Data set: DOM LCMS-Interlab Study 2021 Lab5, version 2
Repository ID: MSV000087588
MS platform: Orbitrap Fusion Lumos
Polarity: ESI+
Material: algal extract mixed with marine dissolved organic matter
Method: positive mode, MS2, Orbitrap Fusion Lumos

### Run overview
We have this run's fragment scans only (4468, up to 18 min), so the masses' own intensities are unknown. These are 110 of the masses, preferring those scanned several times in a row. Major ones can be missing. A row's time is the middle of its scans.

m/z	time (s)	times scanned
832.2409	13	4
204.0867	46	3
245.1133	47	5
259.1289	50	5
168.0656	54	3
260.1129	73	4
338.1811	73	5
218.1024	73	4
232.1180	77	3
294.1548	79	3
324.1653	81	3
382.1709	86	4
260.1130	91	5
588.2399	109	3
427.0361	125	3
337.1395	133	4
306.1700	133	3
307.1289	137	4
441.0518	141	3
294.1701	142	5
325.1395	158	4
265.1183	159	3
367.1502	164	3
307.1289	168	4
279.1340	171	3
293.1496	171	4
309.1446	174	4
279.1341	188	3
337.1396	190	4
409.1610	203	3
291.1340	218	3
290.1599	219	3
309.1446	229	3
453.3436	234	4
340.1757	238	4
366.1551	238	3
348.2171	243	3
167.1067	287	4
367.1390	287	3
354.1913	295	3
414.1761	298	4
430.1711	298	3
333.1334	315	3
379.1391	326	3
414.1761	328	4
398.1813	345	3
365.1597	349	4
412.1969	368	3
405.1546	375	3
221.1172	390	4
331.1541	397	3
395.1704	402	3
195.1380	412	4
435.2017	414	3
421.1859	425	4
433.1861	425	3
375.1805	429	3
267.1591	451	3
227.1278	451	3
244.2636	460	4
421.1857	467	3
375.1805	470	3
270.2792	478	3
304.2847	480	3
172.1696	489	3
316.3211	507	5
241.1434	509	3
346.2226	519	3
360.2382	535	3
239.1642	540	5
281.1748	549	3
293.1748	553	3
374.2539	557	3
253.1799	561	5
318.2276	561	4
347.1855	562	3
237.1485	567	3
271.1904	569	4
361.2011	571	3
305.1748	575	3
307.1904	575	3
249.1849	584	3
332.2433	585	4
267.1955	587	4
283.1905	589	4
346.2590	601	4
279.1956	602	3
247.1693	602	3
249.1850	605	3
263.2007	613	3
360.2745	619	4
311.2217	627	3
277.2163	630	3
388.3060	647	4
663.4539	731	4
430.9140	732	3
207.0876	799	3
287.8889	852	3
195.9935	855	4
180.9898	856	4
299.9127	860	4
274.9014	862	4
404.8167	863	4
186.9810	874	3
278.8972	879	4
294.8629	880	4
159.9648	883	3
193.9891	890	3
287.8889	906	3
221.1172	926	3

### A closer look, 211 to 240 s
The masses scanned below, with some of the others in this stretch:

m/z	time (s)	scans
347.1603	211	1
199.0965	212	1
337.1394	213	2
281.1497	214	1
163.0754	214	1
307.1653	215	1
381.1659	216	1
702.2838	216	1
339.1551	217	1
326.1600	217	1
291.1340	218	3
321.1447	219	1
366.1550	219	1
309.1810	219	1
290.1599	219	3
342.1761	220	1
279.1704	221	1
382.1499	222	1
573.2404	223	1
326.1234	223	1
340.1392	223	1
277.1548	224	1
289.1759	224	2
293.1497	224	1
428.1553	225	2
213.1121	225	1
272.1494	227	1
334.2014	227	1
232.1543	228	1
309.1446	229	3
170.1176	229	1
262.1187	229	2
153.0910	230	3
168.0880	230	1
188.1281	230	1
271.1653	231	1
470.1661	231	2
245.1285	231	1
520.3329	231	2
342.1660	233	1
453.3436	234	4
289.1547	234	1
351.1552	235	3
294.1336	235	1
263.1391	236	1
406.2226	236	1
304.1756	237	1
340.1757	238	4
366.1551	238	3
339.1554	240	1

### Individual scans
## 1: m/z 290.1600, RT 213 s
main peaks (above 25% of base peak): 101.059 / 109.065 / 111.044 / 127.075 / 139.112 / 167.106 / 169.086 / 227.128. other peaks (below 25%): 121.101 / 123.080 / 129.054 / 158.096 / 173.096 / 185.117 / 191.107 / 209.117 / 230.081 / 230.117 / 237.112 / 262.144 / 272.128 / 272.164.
The ion is C13H24NO6+. Estimated probability 0.99.
Peaks:
237.112 C13H17O4+ (loss of 2 H2O + NH3)
227.128 C12H19O4+ (loss of CH5NO2)
209.117 C12H17O3+
191.107 C12H15O2+
185.117 C10H17O3+ (loss of C3H7NO3)
173.096 C12H13O+
169.086 C9H13O3+ (loss of C4H11NO3)
167.106 C10H15O2+ (loss of C3H9NO4)
158.096 C11H12N+
139.112 C9H15O+ (loss of C4H9NO5)
129.054 C6H9O3+ (loss of C7H15NO3)
127.075 C7H11O2+ (loss of C6H13NO4)
123.080 C8H11O+ (loss of C5H13NO5)
121.101 C9H13+ (loss of C4H11NO6)
111.044 C6H7O2+ (loss of C7H17NO4)
109.065 C7H9O+ (loss of C6H15NO5)
101.059 C5H9O2+ (loss of C8H15NO4)

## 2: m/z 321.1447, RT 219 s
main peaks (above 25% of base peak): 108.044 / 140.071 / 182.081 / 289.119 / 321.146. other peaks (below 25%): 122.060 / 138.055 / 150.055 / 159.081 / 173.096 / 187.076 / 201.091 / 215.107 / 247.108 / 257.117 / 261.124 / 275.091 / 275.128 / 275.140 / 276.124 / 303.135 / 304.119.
The ion is C16H21N2O5+. Estimated probability 0.97.
Peaks:
321.146 precursor
275.091 C15H15O5+ (loss of CH6N2)
215.107 C14H15O2+ (loss of C2H6N2O3)
201.091 C13H13O2+ (loss of C3H8N2O3)
187.076 C12H11O2+ (loss of C4H10N2O3)
182.081 C9H12NO3+ (loss of C7H9NO2)
173.096 C12H13O+ (loss of C4H8N2O4)
159.081 C11H11O+ (loss of C5H10N2O4)
150.055 C8H8NO2+ (loss of C8H13NO3)
140.071 C7H10NO2+ (loss of C9H11NO3)
138.055 C7H8NO2+ (loss of C9H13NO3)
122.060 C7H8NO+ (loss of C9H13NO4)
108.044 C6H6NO+

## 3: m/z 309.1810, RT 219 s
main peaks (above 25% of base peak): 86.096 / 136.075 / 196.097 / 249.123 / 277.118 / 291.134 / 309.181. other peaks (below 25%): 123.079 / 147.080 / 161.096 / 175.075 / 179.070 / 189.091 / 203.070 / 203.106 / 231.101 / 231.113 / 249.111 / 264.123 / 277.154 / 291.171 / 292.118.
C16H25N2O4+; most likely C16H24N2O4 as [M+H]+. No structure assigned. Estimated probability 0.95. Class: Carboxylic acids and derivatives.
Peaks:
309.181 precursor
277.154 C15H21N2O3+ (loss of CH4O)
264.123 C14H18NO4+ (loss of C2H7N)
249.123 C13H17N2O3+ (loss of C3H8O)
249.111 C14H17O4+ (loss of C2H8N2)
231.113 C13H15N2O2+
231.101 C14H15O3+
203.106 C13H15O2+ (loss of C3H10N2O2)
196.097 C10H14NO3+ (loss of C6H11NO)
189.091 C12H13O2+ (loss of C4H12N2O2)
179.070 C10H11O3+ (loss of C6H14N2O)
175.075 C11H11O2+ (loss of C5H14N2O2)
161.096 C11H13O+ (loss of C5H12N2O3)
147.080 C10H11O+ (loss of C6H14N2O3)
136.075 C8H10NO+ (loss of C8H15NO3)
86.096 C5H12N+
Ranked candidates for C16H24N2O4 [M+H]+:
COC(=O)C(Cc1ccc(O)cc1)NC(=O)C(N)CC(C)C, p=0.18
not listed, p=0.82

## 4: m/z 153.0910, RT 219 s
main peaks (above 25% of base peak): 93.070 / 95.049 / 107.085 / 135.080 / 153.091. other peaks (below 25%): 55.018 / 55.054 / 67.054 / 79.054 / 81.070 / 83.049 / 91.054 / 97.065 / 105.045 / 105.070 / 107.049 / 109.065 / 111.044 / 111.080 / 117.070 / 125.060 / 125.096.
The ion is C9H13O2+. Estimated probability 1.00.
Peaks:
153.091 precursor
135.080 C9H11O+ (loss of H2O)
125.096 C8H13O+ (loss of CO)
125.060 C7H9O2+ (loss of C2H4)
117.070 C9H9+ (loss of 2 H2O)
111.080 C7H11O+ (loss of C2H2O)
111.044 C6H7O2+ (loss of C3H6)
109.065 C7H9O+ (loss of C2H4O)
107.085 C8H11+ (loss of CH2O2)
107.049 C7H7O+ (loss of C2H6O)
105.070 C8H9+ (loss of CH4O2)
97.065 C6H9O+ (loss of C3H4O)
95.049 C6H7O+ (loss of C3H6O)
93.070 C7H9+ (loss of C2H4O2)
91.054 C7H7+ (loss of C2H6O2)
83.049 C5H7O+ (loss of C4H6O)
81.070 C6H9+ (loss of C3H4O2)
79.054 C6H7+ (loss of C3H6O2)
67.054 C5H7+ (loss of C4H6O2)
55.054 C4H7+ (loss of C5H6O2)
55.018 C3H3O+ (loss of C6H10O)

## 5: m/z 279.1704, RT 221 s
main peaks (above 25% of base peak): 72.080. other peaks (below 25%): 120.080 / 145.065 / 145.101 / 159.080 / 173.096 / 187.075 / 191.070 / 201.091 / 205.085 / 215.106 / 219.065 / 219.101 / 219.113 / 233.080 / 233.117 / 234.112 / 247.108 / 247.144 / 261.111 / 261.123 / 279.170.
C15H23N2O3+; most likely C15H22N2O3 as [M+H]+. No structure assigned. Estimated probability 0.91. Class: Carboxylic acids and derivatives.
Peaks:
279.170 precursor
247.144 C14H19N2O2+ (loss of CH4O)
233.117 C14H17O3+ (loss of CH6N2)
219.113 C12H15N2O2+ (loss of C3H8O)
219.101 C13H15O3+ (loss of C2H8N2)
205.085 C12H13O3+ (loss of C3H10N2)
201.091 C13H13O2+
187.075 C12H11O2+
173.096 C12H13O+ (loss of C3H10N2O2)
159.080 C11H11O+ (loss of C4H12N2O2)
145.065 C10H9O+ (loss of C5H14N2O2)
120.080 C8H10N+ (loss of C7H13NO3)
72.080 C4H10N+

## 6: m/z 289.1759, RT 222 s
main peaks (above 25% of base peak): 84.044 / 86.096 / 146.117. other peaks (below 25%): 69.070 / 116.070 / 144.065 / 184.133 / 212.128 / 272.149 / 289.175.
C13H25N2O5+; most likely C13H24N2O5 as [M+H]+. No structure assigned. Estimated probability 1.00. Class: Carboxylic acids and derivatives.
Peaks:
289.175 precursor
272.149 C13H22NO5+ (loss of NH3)
212.128 C11H18NO3+ (loss of C2H7NO2)
146.117 C7H16NO2+ (loss of C6H9NO3)
144.065 C6H10NO3+ (loss of C7H15NO2)
86.096 C5H12N+
84.044 C4H6NO+
69.070 C5H9+
Ranked candidates for C13H24N2O5 [M+H]+:
COC(=O)C(N)CCC(=O)NC(CC(C)C)C(=O)OC (in silico), p=0.13
not listed, p=0.87

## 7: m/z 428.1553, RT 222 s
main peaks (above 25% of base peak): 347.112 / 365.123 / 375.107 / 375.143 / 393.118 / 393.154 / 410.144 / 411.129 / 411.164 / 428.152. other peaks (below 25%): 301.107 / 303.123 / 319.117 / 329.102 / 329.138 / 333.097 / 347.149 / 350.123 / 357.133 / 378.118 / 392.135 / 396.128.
The ion is C19H26NO10+. Estimated probability 0.98.
Peaks:
428.152 precursor
411.129 C19H23O10+ (loss of NH3)
410.144 C19H24NO9+ (loss of H2O)
396.128 C18H22NO9+ (loss of CH4O)
393.118 C19H21O9+ (loss of H2O + NH3)
378.118 C18H20NO8+
375.107 C19H19O8+ (loss of 2 H2O + NH3)
365.123 C18H21O8+ (loss of CH5NO2)
350.123 C17H20NO7+ (loss of C2H6O3)
347.112 C18H19O7+
333.097 C17H17O7+
329.102 C18H17O6+
319.117 C17H19O6+ (loss of C2H7NO4)
301.107 C17H17O5+

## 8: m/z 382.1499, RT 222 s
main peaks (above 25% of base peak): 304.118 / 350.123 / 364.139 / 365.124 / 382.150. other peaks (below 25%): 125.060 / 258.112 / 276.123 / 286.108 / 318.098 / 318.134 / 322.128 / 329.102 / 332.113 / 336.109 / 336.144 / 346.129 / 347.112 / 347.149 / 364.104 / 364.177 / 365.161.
The ion is C18H24NO8+. Estimated probability 0.97.
Peaks:
382.150 precursor
364.139 C18H22NO7+ (loss of H2O)
350.123 C17H20NO7+ (loss of CH4O)
347.112 C18H19O7+ (loss of H2O + NH3)
336.144 C17H22NO6+ (loss of CH2O2)
332.113 C17H18NO6+
322.128 C16H20NO6+ (loss of C2H4O2)
304.118 C16H18NO5+ (loss of C2H6O3)
286.108 C16H16NO4+
276.123 C15H18NO4+ (loss of C3H6O4)
258.112 C15H16NO3+ (loss of C3H8O5)
125.060 C7H9O2+

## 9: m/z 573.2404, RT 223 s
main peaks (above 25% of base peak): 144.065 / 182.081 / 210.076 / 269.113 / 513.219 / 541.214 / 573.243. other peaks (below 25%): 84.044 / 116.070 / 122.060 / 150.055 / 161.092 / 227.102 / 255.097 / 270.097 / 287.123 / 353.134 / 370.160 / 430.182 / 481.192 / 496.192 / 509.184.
The ion is C24H37N4O12+. Estimated probability 0.91.
Peaks:
573.243 precursor
541.214 C23H33N4O11+ (loss of CH4O)
513.219 C22H33N4O10+ (loss of C2H4O2)
496.192 C22H30N3O10+ (loss of C2H7NO2)
481.192 C21H29N4O9+ (loss of C3H8O3)
370.160 C16H24N3O7+
353.134 C16H21N2O7+
287.123 C12H19N2O6+
270.097 C12H16NO6+
269.113 C12H17N2O5+
255.097 C11H15N2O5+
227.102 C10H15N2O4+
210.076 C10H12NO4+
182.081 C9H12NO3+
161.092 C6H13N2O3+
150.055 C8H8NO2+
144.065 C6H10NO3+
122.060 C7H8NO+
116.070 C5H10NO2+
84.044 C4H6NO+

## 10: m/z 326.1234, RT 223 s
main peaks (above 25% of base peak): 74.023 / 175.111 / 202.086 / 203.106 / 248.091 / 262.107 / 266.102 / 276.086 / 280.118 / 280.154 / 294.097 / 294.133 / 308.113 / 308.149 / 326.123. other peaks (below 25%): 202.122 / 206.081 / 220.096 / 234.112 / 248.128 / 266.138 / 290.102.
The ion is C15H20NO7+. Estimated probability 0.99.
Peaks:
326.123 precursor
308.113 C15H18NO6+ (loss of H2O)
294.097 C14H16NO6+ (loss of CH4O)
290.102 C15H16NO5+ (loss of 2 H2O)
280.118 C14H18NO5+ (loss of CH2O2)
276.086 C14H14NO5+
266.102 C13H16NO5+ (loss of C2H4O2)
262.107 C14H16NO4+ (loss of CH2O2 + H2O)
248.128 C14H18NO3+ (loss of CH2O4)
248.091 C13H14NO4+ (loss of C2H6O3)
234.112 C13H16NO3+ (loss of C2H4O4)
220.096 C12H14NO3+ (loss of C3H6O4)
206.081 C11H12NO3+ (loss of C4H8O4)
203.106 C13H15O2+ (loss of C2H5NO5)
202.122 C13H16NO+ (loss of C2H4O6)
202.086 C12H12NO2+ (loss of C3H8O5)
175.111 C12H15O+ (loss of C3H5NO6)
74.023 C2H4NO2+

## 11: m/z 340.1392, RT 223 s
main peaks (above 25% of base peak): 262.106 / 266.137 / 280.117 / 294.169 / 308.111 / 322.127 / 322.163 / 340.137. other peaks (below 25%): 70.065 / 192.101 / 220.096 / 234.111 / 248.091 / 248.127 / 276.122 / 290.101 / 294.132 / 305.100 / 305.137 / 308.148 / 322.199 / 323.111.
The ion is C16H22NO7+. Estimated probability 0.99.
Peaks:
340.137 precursor
323.111 C16H19O7+ (loss of NH3)
322.127 C16H20NO6+ (loss of H2O)
308.111 C15H18NO6+ (loss of CH4O)
294.132 C15H20NO5+ (loss of CH2O2)
290.101 C15H16NO5+
280.117 C14H18NO5+ (loss of C2H4O2)
276.122 C15H18NO4+ (loss of CH2O2 + H2O)
266.137 C14H20NO4+ (loss of C2H2O3)
262.106 C14H16NO4+ (loss of C2H6O3)
248.127 C14H18NO3+ (loss of C2H4O4)
248.091 C13H14NO4+ (loss of C3H8O3)
234.111 C13H16NO3+ (loss of C3H6O4)
220.096 C12H14NO3+ (loss of C4H8O4)
192.101 C11H14NO2+ (loss of C5H8O5)
70.065 C4H8N+

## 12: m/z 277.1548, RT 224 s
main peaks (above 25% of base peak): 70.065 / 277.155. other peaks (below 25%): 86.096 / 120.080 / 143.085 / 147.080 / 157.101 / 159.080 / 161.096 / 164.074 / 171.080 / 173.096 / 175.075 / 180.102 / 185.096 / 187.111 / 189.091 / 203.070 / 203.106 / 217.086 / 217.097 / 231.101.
The ion is C15H21N2O3+. Estimated probability 0.98. Class: Carboxylic acids and derivatives.
Peaks:
277.155 precursor
231.101 C14H15O3+ (loss of CH6N2)
217.097 C12H13N2O2+ (loss of C3H8O)
217.086 C13H13O3+ (loss of C2H8N2)
203.106 C13H15O2+ (loss of C2H6N2O)
203.070 C12H11O3+ (loss of C3H10N2)
189.091 C12H13O2+ (loss of C3H8N2O)
187.111 C13H15O+ (loss of C2H6N2O2)
185.096 C13H13O+ (loss of C2H8N2O2)
180.102 C10H14NO2+ (loss of C5H7NO)
175.075 C11H11O2+ (loss of C4H10N2O)
173.096 C12H13O+ (loss of C3H8N2O2)
171.080 C12H11O+ (loss of C3H10N2O2)
161.096 C11H13O+ (loss of C4H8N2O2)
159.080 C11H11O+ (loss of C4H10N2O2)
157.101 C12H13+ (loss of C3H8N2O3)
147.080 C10H11O+ (loss of C5H10N2O2)
143.085 C11H11+ (loss of C4H10N2O3)
120.080 C8H10N+ (loss of C7H11NO3)
86.096 C5H12N+ (loss of C10H9NO3)
70.065 C4H8N+

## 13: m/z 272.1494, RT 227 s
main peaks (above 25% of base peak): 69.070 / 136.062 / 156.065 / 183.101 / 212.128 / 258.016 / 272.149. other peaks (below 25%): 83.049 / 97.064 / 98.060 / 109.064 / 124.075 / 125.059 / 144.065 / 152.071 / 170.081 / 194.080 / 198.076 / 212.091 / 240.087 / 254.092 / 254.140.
Comes out with scan 6, and the two masses fit one molecule, C13H24N2O5, as [M+H]+ there and [M+H-NH3]+ here. The ion is then C13H22NO5+.
Peaks:
272.149 precursor
212.128 C11H18NO3+ (loss of C2H4O2)
212.091 C10H14NO4+ (loss of C3H8O)
198.076 C9H12NO4+ (loss of C4H10O)
194.080 C10H12NO3+
183.101 C10H15O3+ (loss of C3H7NO2)
170.081 C8H12NO3+ (loss of C5H10O2)
156.065 C7H10NO3+ (loss of C6H12O2)
152.071 C8H10NO2+ (loss of C5H12O3)
144.065 C6H10NO3+ (loss of C7H12O2)
125.059 C7H9O2+ (loss of C6H13NO3)
124.075 C7H10NO+ (loss of C6H12O4)
109.064 C7H9O+ (loss of C6H13NO4)
98.060 C5H8NO+ (loss of C8H14O4)
97.064 C6H9O+ (loss of C7H13NO4)
83.049 C5H7O+ (loss of C8H15NO4)
69.070 C5H9+

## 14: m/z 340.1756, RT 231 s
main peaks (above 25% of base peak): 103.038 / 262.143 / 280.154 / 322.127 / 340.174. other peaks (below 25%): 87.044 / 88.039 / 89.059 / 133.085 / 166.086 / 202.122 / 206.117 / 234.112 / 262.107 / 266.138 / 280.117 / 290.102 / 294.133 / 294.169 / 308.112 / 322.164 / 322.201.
The ion is C17H26NO6+. Estimated probability 1.00. Class: Carboxylic acids and derivatives.
Peaks:
340.174 precursor
322.164 C17H24NO5+ (loss of H2O)
294.169 C16H24NO4+ (loss of CH2O2)
294.133 C15H20NO5+ (loss of C2H6O)
280.154 C15H22NO4+ (loss of C2H4O2)
280.117 C14H18NO5+ (loss of C3H8O)
266.138 C14H20NO4+ (loss of C3H6O2)
262.143 C15H20NO3+ (loss of C2H6O3)
262.107 C14H16NO4+
234.112 C13H16NO3+ (loss of C4H10O3)
206.117 C12H16NO2+ (loss of C5H10O4)
202.122 C13H16NO+ (loss of C4H10O5)
166.086 C9H12NO2+ (loss of C8H14O4)
133.085 C6H13O3+
103.038 C4H7O3+
89.059 C4H9O2+
88.039 C3H6NO2+
87.044 C4H7O2+

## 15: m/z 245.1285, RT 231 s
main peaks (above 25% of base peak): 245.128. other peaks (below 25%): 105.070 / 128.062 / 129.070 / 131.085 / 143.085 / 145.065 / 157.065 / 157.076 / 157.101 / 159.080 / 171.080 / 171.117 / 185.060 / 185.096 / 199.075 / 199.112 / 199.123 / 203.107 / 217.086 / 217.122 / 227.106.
The ion is C14H17N2O2+. Estimated probability 0.99.
Peaks:
245.128 precursor
203.107 C13H15O2+ (loss of CH2N2)
199.123 C13H15N2+ (loss of CH2O2)
199.075 C13H11O2+ (loss of CH6N2)
185.096 C13H13O+ (loss of CH4N2O)
185.060 C12H9O2+ (loss of C2H8N2)
171.117 C13H15+ (loss of CH2N2O2)
171.080 C12H11O+ (loss of C2H6N2O)
159.080 C11H11O+ (loss of C3H6N2O)
157.101 C12H13+ (loss of C2H4N2O2)
157.076 C10H9N2+ (loss of C4H8O2)
157.065 C11H9O+ (loss of C3H8N2O)
145.065 C10H9O+ (loss of C4H8N2O)
143.085 C11H11+ (loss of C3H6N2O2)
131.085 C10H11+ (loss of C4H6N2O2)
129.070 C10H9+ (loss of C4H8N2O2)
128.062 C10H8+•
105.070 C8H9+ (loss of C6H8N2O2)

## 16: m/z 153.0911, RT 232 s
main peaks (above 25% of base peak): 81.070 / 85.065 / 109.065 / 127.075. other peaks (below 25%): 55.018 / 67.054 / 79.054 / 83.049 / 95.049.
The ion is C9H13O2+. Possibly formed in the source. Estimated probability 1.00.
Peaks:
127.075 C7H11O2+ (loss of C2H2)
109.065 C7H9O+ (loss of C2H4O)
95.049 C6H7O+ (loss of C3H6O)
85.065 C5H9O+ (loss of C4H4O)
83.049 C5H7O+ (loss of C4H6O)
81.070 C6H9+ (loss of C3H4O2)
79.054 C6H7+ (loss of C3H6O2)
67.054 C5H7+ (loss of C4H6O2)
55.018 C3H3O+ (loss of C6H10O)

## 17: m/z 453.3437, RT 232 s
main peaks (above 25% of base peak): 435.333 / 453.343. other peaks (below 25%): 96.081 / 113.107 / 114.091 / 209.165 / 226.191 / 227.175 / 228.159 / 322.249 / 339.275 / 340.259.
The ion is C24H45N4O4+. Estimated probability 0.98.
Peaks:
453.343 precursor
435.333 C24H43N4O3+ (loss of H2O)
340.259 C18H34N3O3+ (loss of C6H11NO)
339.275 C18H35N4O2+ (loss of C6H10O2)
322.249 C18H32N3O2+ (loss of C6H13NO2)
228.159 C12H22NO3+
227.175 C12H23N2O2+
226.191 C12H24N3O+
209.165 C12H21N2O+
114.091 C6H12NO+
96.081 C6H10N+

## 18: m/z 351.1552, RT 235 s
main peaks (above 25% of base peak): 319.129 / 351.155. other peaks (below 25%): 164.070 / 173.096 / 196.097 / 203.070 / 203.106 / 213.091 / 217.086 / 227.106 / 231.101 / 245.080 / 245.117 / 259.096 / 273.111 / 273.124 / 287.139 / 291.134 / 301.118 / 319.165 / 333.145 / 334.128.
The ion is C17H23N2O6+. Estimated probability 0.99.
Peaks:
351.155 precursor
334.128 C17H20NO6+ (loss of NH3)
319.129 C16H19N2O5+ (loss of CH4O)
301.118 C16H17N2O4+
291.134 C15H19N2O4+ (loss of C2H4O2)
287.139 C16H19N2O3+ (loss of CH2O2 + H2O)
273.111 C16H17O4+ (loss of CH6N2O2)
259.096 C15H15O4+ (loss of C2H8N2O2)
245.117 C15H17O3+ (loss of C2H6N2O3)
245.080 C14H13O4+ (loss of C3H10N2O2)
231.101 C14H15O3+ (loss of C3H8N2O3)
227.106 C15H15O2+ (loss of C2H8N2O4)
217.086 C13H13O3+ (loss of C4H10N2O3)
213.091 C14H13O2+ (loss of C3H10N2O4)
203.106 C13H15O2+ (loss of C4H8N2O4)
203.070 C12H11O3+ (loss of C5H12N2O3)
196.097 C10H14NO3+ (loss of C7H9NO3)
173.096 C12H13O+ (loss of C5H10N2O5)
164.070 C9H10NO2+ (loss of C8H13NO4)

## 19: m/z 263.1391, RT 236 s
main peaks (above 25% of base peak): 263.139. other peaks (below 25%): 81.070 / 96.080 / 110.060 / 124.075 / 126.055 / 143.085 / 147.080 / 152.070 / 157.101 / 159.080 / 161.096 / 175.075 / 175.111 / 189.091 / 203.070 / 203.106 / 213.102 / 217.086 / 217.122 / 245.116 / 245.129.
The ion is C14H19N2O3+. Estimated probability 0.91.
Peaks:
263.139 precursor
245.129 C14H17N2O2+ (loss of H2O)
217.086 C13H13O3+ (loss of CH6N2)
213.102 C13H13N2O+
203.106 C13H15O2+ (loss of CH4N2O)
203.070 C12H11O3+ (loss of C2H8N2)
189.091 C12H13O2+ (loss of C2H6N2O)
175.111 C12H15O+ (loss of C2H4N2O2)
175.075 C11H11O2+ (loss of C3H8N2O)
161.096 C11H13O+ (loss of C3H6N2O2)
159.080 C11H11O+ (loss of C3H8N2O2)
157.101 C12H13+ (loss of C2H6N2O3)
152.070 C8H10NO2+ (loss of C6H9NO)
147.080 C10H11O+ (loss of C4H8N2O2)
143.085 C11H11+ (loss of C3H8N2O3)
126.055 C6H8NO2+ (loss of C8H11NO)
124.075 C7H10NO+ (loss of C7H9NO2)
110.060 C6H8NO+ (loss of C8H11NO2)
96.080 C6H10N+ (loss of C8H9NO3)
81.070 C6H9+ (loss of C8H10N2O3)

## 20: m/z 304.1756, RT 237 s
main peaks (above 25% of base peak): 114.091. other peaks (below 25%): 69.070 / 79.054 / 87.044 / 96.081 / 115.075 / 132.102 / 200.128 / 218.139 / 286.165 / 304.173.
C14H26NO6+; most likely C14H25NO6 as [M+H]+. No structure assigned. Estimated probability 0.98. Class: Fatty Acyls.
Peaks:
304.173 precursor
286.165 C14H24NO5+ (loss of H2O)
218.139 C10H20NO4+ (loss of C4H6O2)
200.128 C10H18NO3+ (loss of C4H8O3)
114.091 C6H12NO+ (loss of C8H14O5)
96.081 C6H10N+
87.044 C4H7O2+
69.070 C5H9+

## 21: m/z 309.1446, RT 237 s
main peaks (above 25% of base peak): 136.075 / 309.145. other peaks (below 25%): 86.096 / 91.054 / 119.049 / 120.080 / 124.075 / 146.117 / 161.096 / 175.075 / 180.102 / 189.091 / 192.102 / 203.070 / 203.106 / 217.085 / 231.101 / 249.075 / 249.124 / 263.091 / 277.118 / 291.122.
C15H21N2O5+; most likely C15H20N2O5 as [M+H]+. No structure assigned. Estimated probability 0.81.
Peaks:
309.145 precursor
277.118 C14H17N2O4+ (loss of CH4O)
263.091 C14H15O5+ (loss of CH6N2)
249.124 C13H17N2O3+ (loss of C2H4O2)
249.075 C13H13O5+ (loss of C2H8N2)
231.101 C14H15O3+ (loss of CH6N2O2)
217.085 C13H13O3+ (loss of C2H8N2O2)
203.106 C13H15O2+ (loss of C2H6N2O3)
203.070 C12H11O3+ (loss of C3H10N2O2)
192.102 C11H14NO2+ (loss of C4H7NO3)
189.091 C12H13O2+ (loss of C3H8N2O3)
180.102 C10H14NO2+ (loss of C5H7NO3)
175.075 C11H11O2+ (loss of C4H10N2O3)
161.096 C11H13O+ (loss of C4H8N2O4)
146.117 C7H16NO2+ (loss of C8H5NO3)
136.075 C8H10NO+ (loss of C7H11NO4)
124.075 C7H10NO+ (loss of C8H11NO4)
120.080 C8H10N+ (loss of C7H11NO5)
119.049 C8H7O+ (loss of C7H14N2O4)
91.054 C7H7+
86.096 C5H12N+

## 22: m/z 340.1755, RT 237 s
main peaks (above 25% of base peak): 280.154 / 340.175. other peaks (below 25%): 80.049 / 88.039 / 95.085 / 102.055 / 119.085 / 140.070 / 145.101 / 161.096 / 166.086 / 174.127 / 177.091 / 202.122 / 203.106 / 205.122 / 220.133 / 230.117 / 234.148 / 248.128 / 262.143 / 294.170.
C17H26NO6+; most likely C17H25NO6 as [M+H]+. No structure assigned. Estimated probability 0.89. Class: Carboxylic acids and derivatives.
Peaks:
340.175 precursor
294.170 C16H24NO4+ (loss of CH2O2)
280.154 C15H22NO4+ (loss of C2H4O2)
262.143 C15H20NO3+ (loss of C2H6O3)
248.128 C14H18NO3+ (loss of C3H8O3)
234.148 C14H20NO2+ (loss of C3H6O4)
230.117 C14H16NO2+
220.133 C13H18NO2+ (loss of C4H8O4)
205.122 C13H17O2+ (loss of C4H9NO4)
203.106 C13H15O2+ (loss of C4H11NO4)
202.122 C13H16NO+ (loss of C4H10O5)
177.091 C11H13O2+ (loss of C6H13NO4)
174.127 C12H16N+ (loss of C5H10O6)
166.086 C9H12NO2+ (loss of C8H14O4)
161.096 C11H13O+ (loss of C6H13NO5)
145.101 C11H13+ (loss of C6H13NO6)
140.070 C7H10NO2+
119.085 C9H11+
102.055 C4H8NO2+
95.085 C7H11+
88.039 C3H6NO2+
80.049 C5H6N+

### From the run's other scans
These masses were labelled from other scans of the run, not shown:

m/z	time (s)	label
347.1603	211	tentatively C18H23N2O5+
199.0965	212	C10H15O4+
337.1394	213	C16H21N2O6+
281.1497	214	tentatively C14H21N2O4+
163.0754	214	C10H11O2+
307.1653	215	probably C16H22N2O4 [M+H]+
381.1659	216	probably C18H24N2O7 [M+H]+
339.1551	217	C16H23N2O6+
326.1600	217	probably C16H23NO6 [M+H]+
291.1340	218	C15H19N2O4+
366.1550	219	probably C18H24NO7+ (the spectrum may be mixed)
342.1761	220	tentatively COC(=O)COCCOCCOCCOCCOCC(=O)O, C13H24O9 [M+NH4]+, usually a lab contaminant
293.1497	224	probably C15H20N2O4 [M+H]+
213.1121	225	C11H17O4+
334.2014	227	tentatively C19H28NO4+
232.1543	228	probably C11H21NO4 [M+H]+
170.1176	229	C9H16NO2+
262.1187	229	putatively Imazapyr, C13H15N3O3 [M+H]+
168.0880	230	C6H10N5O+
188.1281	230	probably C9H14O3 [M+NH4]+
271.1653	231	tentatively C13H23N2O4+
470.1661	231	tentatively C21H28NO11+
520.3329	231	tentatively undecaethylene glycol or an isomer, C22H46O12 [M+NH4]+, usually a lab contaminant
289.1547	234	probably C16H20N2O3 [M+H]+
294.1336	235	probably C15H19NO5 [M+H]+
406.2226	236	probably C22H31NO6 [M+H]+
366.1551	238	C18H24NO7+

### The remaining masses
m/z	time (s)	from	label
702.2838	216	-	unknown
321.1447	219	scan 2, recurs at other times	C16H21N2O5+ (perhaps background, or a peak's tail)
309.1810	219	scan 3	probably C16H24N2O4 [M+H]+
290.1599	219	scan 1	C13H24NO6+
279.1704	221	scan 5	probably C15H22N2O3 [M+H]+
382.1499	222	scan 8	C18H24NO8+
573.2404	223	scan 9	C24H37N4O12+
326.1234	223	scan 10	C15H20NO7+
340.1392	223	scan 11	C16H22NO7+
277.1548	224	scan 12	C15H21N2O3+
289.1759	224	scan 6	probably C13H24N2O5 [M+H]+
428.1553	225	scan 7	C19H26NO10+
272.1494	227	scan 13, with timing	probably [M+H-NH3]+ of the molecule that gives 289.1759 (C13H24N2O5)
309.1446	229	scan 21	probably C15H20N2O5 [M+H]+
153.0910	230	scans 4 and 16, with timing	probably [M+H-H2O]+ of the molecule that gives 188.1281 (C9H14O3)
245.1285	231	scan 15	C14H17N2O2+
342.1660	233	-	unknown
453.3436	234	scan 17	C24H45N4O4+
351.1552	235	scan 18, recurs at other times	C17H23N2O6+ (perhaps background, or a peak's tail)
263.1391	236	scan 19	C14H19N2O3+
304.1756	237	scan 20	probably C14H25NO6 [M+H]+
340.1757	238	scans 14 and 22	probably C17H25NO6 [M+H]+
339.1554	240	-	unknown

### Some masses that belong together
- At 224 s, 2 masses probably come from one molecule, C13H24N2O5: 289.1759 [M+H]+ and 272.1494 [M+H-NH3]+.
- At 230 s, 2 masses probably come from one molecule, C9H14O3: 188.1281 [M+NH4]+ and 153.0910 [M+H-H2O]+.